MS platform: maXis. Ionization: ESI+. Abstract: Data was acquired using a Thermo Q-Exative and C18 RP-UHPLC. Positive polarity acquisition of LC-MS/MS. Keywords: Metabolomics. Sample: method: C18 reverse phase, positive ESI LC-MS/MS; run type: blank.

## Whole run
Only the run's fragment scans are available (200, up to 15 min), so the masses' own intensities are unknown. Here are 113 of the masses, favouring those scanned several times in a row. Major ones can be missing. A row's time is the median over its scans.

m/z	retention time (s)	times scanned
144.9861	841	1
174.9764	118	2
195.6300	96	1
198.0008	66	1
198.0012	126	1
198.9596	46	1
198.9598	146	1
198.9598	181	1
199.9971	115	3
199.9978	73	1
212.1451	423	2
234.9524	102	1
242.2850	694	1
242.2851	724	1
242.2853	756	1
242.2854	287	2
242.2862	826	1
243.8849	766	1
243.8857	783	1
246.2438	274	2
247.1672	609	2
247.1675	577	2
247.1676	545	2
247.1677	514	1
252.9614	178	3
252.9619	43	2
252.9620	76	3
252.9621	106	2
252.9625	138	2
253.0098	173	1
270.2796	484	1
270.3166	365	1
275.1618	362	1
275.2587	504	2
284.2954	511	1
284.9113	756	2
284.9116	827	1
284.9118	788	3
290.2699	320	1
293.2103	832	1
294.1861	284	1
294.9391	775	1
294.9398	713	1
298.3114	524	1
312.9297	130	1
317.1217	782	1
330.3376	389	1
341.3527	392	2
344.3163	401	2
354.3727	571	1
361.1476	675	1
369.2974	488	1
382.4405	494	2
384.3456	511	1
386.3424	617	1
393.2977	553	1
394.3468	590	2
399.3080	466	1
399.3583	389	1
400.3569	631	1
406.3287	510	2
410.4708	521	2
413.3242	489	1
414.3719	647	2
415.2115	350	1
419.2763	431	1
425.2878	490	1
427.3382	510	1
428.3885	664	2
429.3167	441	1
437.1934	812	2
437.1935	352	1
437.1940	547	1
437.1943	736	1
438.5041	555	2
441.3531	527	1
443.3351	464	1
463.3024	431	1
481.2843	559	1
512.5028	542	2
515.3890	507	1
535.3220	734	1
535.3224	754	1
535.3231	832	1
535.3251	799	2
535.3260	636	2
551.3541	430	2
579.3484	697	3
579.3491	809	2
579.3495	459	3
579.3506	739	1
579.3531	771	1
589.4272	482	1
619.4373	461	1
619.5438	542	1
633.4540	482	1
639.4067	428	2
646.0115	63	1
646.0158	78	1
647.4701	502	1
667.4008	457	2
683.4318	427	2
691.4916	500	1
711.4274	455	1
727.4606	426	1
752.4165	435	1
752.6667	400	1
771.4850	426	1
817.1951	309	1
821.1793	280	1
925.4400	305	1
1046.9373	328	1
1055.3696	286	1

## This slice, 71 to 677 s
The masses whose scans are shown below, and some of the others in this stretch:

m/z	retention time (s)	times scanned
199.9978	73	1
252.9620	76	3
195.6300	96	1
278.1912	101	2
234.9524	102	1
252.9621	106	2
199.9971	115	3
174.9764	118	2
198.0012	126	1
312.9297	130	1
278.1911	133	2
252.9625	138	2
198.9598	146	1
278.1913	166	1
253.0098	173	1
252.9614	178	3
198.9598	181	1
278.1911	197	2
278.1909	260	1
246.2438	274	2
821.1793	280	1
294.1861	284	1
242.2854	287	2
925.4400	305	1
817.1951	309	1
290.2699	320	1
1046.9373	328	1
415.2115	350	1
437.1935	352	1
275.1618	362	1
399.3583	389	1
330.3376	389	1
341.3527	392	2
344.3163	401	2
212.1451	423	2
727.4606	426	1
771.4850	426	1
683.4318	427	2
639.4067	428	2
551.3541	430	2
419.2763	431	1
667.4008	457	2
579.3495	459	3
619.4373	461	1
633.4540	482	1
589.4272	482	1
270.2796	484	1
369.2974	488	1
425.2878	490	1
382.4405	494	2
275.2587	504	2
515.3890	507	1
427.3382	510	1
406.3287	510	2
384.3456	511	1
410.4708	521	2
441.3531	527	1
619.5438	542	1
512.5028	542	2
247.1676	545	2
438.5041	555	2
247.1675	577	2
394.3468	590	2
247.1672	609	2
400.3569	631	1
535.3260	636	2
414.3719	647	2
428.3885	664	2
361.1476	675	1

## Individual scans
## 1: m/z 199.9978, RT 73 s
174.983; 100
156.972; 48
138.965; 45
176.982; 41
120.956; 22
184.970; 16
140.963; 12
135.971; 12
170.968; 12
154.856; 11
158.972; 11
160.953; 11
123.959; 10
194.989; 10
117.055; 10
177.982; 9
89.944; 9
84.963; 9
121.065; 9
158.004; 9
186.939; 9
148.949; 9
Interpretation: Reads as inorganic or metal-containing ion. (p = 0.65)

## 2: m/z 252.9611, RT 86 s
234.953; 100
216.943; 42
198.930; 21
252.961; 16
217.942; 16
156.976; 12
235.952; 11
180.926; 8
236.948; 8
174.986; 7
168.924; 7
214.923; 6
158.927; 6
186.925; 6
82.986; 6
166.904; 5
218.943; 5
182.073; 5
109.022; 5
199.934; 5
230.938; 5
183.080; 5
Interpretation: Reads as inorganic or metal-containing ion. (p = 0.65)

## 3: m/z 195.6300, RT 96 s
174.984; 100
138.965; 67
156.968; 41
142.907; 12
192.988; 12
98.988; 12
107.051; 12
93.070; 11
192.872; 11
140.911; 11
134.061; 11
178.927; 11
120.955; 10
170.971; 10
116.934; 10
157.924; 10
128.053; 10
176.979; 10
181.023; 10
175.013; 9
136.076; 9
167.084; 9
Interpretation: Reads as inorganic or metal-containing ion. (p = 0.65)

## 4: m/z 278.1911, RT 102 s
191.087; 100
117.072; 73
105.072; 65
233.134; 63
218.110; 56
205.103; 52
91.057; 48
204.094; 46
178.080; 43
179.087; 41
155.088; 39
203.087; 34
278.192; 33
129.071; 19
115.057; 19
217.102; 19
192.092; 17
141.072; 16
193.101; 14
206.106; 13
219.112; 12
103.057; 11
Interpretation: Ion formula C20H24N+; adduct and structure open. (p = 0.98). Class: Dibenzocycloheptenes. This scan alone may not settle the call.
Peak formulas, by exact mass:
278.192: C20H24N+ precursor
233.134: C18H17+
218.110: C17H14+•
205.103: C16H13+
204.094: C16H12+•
191.087: C15H11+
179.087: C14H11+
178.080: C14H10+•
129.071: C10H9+

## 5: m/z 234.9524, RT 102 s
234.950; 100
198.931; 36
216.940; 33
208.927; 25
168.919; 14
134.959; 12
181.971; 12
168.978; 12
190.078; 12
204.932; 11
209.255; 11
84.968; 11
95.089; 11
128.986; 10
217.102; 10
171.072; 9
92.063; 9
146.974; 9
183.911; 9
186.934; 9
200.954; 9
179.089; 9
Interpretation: Reads as inorganic or metal-containing ion. (p = 0.65)

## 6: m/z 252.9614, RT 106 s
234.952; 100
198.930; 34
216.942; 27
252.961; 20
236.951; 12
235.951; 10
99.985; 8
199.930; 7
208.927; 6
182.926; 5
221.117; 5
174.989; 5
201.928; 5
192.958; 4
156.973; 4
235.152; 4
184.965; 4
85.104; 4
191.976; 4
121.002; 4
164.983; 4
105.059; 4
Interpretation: Reads as inorganic or metal-containing ion. (p = 0.80)

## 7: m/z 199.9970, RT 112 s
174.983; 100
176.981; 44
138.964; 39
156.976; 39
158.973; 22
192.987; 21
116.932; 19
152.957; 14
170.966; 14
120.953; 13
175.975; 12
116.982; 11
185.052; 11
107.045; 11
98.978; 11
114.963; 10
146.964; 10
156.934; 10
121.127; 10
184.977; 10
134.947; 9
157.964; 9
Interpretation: Reads as inorganic or metal-containing ion. (p = 0.65)

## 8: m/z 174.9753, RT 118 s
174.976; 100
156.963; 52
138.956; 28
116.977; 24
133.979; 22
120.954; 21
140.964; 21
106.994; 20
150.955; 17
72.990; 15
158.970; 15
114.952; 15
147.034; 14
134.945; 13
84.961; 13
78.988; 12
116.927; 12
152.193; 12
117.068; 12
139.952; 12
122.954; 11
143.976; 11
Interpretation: Reads as inorganic or metal-containing ion. (p = 0.65)

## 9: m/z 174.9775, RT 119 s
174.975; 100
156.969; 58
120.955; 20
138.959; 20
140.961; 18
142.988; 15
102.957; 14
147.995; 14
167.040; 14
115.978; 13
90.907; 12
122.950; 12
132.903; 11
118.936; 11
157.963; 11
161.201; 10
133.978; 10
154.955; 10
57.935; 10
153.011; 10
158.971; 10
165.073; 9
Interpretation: Reads as inorganic or metal-containing ion. (p = 0.65)

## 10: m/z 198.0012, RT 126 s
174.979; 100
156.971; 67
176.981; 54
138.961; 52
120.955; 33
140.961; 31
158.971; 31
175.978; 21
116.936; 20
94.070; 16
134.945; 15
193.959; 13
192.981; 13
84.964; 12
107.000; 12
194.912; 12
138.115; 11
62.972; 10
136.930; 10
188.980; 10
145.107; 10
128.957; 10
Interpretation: Reads as inorganic or metal-containing ion. (p = 0.65)

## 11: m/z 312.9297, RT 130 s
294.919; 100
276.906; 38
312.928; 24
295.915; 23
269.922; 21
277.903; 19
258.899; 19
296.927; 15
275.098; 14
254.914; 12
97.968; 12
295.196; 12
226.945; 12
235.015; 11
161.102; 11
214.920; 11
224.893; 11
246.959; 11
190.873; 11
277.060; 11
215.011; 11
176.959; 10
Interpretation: Reads as inorganic or metal-containing ion. (p = 0.65)

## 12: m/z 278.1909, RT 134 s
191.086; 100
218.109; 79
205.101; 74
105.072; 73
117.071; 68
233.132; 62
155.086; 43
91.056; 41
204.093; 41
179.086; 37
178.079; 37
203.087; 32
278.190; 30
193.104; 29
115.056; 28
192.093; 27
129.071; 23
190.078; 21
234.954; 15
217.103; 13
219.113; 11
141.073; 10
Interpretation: Ion formula C20H24N+; adduct and structure open. This scan alone may not settle the call. (p = 0.98).
Peak formulas, by exact mass:
278.190: C20H24N+ precursor
218.109: C17H14+•
191.086: C15H11+
190.078: C15H10+•
179.086: C14H11+
178.079: C14H10+•
155.086: C12H11+
129.071: C10H9+
117.071: C9H9+
115.056: C9H7+
105.072: C8H9+

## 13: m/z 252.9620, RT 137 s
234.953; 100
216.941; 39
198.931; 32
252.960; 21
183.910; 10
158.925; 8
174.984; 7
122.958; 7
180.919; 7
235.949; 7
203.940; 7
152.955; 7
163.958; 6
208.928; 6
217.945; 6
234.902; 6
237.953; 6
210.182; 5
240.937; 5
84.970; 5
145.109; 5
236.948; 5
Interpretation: Tentative composition C4H6N4O3PS2+. (p = 0.54)

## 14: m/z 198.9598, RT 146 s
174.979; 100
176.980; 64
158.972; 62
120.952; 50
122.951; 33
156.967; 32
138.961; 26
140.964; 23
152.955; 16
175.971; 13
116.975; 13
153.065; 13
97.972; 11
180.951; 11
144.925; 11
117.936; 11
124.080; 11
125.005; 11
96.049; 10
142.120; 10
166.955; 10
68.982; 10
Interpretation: Reads as inorganic or metal-containing ion. (p = 0.65)

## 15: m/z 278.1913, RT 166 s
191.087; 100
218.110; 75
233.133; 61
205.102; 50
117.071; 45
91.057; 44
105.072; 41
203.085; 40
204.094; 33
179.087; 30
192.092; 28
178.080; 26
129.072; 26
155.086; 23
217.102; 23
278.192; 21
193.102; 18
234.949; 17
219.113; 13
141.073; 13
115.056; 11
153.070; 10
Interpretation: Ion formula C20H24N+; adduct and structure open. (p = 0.98). Class: Dibenzocycloheptenes. This scan alone may not settle the call.
Peak formulas, by exact mass:
278.192: C20H24N+ precursor
218.110: C17H14+•
205.102: C16H13+
204.094: C16H12+•
193.102: C15H13+
191.087: C15H11+
179.087: C14H11+
155.086: C12H11+
129.072: C10H9+
117.071: C9H9+

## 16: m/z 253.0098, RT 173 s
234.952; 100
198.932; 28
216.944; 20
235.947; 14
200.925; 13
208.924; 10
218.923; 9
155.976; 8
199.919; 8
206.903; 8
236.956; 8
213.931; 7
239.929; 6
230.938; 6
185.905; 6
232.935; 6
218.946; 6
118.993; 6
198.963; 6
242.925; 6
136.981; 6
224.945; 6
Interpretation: Reads as inorganic or metal-containing ion. (p = 0.65)

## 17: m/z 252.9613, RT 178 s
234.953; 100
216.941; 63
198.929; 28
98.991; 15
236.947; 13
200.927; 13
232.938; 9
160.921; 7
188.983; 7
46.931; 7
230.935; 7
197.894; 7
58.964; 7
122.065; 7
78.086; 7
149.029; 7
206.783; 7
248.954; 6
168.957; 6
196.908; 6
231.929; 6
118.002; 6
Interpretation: Reads as inorganic or metal-containing ion. (p = 0.65)

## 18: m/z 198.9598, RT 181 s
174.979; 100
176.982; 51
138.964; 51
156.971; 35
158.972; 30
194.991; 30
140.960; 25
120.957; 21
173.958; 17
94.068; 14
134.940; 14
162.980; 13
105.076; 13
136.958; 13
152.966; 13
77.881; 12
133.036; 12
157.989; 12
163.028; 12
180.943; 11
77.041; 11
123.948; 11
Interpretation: Reads as inorganic or metal-containing ion. (p = 0.65)

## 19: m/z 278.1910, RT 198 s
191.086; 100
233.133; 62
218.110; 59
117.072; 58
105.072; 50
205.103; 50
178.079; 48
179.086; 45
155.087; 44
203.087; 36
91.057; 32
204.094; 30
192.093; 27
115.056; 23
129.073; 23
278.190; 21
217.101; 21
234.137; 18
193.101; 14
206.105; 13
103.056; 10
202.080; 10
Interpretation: Ion formula C20H24N+; adduct and structure open. This scan alone may not settle the call.

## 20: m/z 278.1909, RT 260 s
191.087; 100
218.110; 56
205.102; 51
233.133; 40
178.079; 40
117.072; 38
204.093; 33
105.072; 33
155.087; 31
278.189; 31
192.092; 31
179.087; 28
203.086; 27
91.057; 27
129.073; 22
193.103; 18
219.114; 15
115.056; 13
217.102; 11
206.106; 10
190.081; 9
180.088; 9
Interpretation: Ion formula C20H24N+; adduct and structure open. This scan alone may not settle the call. (p = 0.97).
Peak formulas, by exact mass:
278.189: C20H24N+ precursor
218.110: C17H14+•
205.102: C16H13+
193.103: C15H13+
191.087: C15H11+
179.087: C14H11+
178.079: C14H10+•
155.087: C12H11+
117.072: C9H9+
115.056: C9H7+

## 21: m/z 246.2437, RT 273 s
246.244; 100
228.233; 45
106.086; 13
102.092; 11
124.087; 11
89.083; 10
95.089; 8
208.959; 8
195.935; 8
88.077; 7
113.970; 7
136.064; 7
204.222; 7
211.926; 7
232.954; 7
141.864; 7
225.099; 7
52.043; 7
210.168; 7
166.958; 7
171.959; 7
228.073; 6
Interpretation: Ion formula C14H32NO2+; adduct and structure open.

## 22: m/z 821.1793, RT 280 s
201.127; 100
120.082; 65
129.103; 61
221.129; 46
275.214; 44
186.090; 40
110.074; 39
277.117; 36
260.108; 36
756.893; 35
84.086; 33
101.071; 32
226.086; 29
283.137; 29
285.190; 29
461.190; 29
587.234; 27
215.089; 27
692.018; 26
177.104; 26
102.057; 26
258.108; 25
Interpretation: Fragments with one fitting formula: 129.103 C6H13N2O+, 120.082 C8H10N+, 101.071 C4H9N2O+. Commonly read as 120.082 (phenylalanine immonium), though other structures fit. No confident formula. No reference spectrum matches.

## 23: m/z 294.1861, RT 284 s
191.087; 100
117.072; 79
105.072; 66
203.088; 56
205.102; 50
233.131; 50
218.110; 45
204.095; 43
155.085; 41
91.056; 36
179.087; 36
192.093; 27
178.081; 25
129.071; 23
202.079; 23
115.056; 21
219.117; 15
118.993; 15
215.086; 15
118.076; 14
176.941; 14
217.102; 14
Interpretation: Ion formula C20H24NO+; adduct and structure open. This scan alone may not settle the call. Much of the strong signal is not assigned to this ion.

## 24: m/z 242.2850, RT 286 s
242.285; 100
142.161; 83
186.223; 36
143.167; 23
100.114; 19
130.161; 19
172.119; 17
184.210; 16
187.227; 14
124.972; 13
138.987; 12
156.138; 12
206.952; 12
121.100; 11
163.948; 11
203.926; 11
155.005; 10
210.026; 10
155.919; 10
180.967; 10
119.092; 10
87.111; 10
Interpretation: Ion formula C16H36N+; adduct and structure open.

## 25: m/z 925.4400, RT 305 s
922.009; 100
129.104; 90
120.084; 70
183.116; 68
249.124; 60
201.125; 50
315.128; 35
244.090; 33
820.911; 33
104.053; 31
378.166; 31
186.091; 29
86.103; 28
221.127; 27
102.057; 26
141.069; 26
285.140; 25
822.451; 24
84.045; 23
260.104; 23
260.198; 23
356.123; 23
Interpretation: Fragments with one fitting formula: 84.045 C4H6NO+. Commonly read as 84.045 (glutamate or glutamine fragment), though other structures fit. No confident formula. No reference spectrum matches.

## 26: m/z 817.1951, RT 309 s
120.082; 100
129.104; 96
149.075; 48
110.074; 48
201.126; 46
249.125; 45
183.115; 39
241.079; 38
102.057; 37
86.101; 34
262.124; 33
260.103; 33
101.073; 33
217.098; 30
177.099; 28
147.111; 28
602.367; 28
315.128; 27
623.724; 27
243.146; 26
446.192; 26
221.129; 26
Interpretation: Fragments with one fitting formula: 129.104 C6H13N2O+. No confident formula. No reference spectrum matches.

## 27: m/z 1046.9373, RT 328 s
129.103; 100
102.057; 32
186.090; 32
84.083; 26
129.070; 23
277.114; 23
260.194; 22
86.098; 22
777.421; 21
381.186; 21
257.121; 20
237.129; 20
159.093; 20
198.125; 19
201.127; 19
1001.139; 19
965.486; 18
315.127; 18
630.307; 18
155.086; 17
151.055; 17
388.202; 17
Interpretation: Fragments with one fitting formula: 155.086 C12H11+, 129.103 C6H13N2O+. No confident formula. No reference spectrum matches.

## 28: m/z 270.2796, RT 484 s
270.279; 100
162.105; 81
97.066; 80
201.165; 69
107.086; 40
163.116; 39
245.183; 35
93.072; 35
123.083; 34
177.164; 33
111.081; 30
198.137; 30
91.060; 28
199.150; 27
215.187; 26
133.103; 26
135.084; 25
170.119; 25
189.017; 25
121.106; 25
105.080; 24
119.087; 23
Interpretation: No confident formula. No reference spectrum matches.

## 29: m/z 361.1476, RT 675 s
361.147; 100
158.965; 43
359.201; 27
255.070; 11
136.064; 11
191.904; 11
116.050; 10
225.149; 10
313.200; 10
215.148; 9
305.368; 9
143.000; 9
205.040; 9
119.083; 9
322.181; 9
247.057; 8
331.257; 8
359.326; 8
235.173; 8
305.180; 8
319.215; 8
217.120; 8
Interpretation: Fragments with one fitting formula: 119.083 C4H11N2O2+, 116.050 C8H6N+. No confident formula. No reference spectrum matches.

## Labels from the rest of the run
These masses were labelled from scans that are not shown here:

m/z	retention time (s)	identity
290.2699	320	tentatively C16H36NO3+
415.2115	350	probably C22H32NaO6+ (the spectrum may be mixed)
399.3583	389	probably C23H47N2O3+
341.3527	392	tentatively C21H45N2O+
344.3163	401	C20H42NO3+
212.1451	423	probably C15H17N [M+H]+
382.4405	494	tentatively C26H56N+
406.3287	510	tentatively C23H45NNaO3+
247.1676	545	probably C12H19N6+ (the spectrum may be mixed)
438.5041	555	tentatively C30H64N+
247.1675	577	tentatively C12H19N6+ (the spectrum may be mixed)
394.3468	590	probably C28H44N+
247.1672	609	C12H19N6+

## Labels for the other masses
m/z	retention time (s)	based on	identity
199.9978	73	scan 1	probably an inorganic or metal-containing ion
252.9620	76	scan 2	probably an inorganic or metal-containing ion
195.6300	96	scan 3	probably an inorganic or metal-containing ion
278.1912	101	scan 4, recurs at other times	probably C20H24N+ (perhaps background, or a peak's tail)
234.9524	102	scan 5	probably an inorganic or metal-containing ion
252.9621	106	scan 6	probably an inorganic or metal-containing ion
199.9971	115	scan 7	probably an inorganic or metal-containing ion
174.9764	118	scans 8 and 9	probably an inorganic or metal-containing ion
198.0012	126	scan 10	probably an inorganic or metal-containing ion
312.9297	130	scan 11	probably an inorganic or metal-containing ion
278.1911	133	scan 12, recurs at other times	probably C20H24N+ (perhaps background, or a peak's tail)
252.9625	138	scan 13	tentatively C4H6N4O3PS2+
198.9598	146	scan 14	probably an inorganic or metal-containing ion
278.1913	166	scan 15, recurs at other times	probably C20H24N+ (perhaps background, or a peak's tail)
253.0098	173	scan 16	probably an inorganic or metal-containing ion
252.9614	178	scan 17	probably an inorganic or metal-containing ion
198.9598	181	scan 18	probably an inorganic or metal-containing ion
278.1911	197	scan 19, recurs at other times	probably C20H24N+ (perhaps background, or a peak's tail)
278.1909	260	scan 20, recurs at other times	probably C20H24N+ (perhaps background, or a peak's tail)
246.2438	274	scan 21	probably C14H32NO2+
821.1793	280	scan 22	unlabelled
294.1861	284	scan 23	probably C20H24NO+ (the spectrum may be mixed)
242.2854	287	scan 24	probably C16H36N+
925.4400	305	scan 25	unlabelled
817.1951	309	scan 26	unlabelled
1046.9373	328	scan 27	unlabelled
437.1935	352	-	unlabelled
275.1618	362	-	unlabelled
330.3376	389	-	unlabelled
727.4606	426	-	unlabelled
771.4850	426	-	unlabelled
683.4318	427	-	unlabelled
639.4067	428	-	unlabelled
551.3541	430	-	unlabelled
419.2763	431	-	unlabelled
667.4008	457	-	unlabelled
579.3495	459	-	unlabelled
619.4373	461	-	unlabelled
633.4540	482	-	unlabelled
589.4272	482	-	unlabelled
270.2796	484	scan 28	unlabelled
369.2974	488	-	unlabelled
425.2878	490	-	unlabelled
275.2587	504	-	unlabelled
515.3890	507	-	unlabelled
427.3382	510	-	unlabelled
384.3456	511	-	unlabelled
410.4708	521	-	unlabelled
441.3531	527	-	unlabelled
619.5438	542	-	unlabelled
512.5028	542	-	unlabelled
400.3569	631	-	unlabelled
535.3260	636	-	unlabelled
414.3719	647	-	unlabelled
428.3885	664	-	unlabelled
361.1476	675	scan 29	unlabelled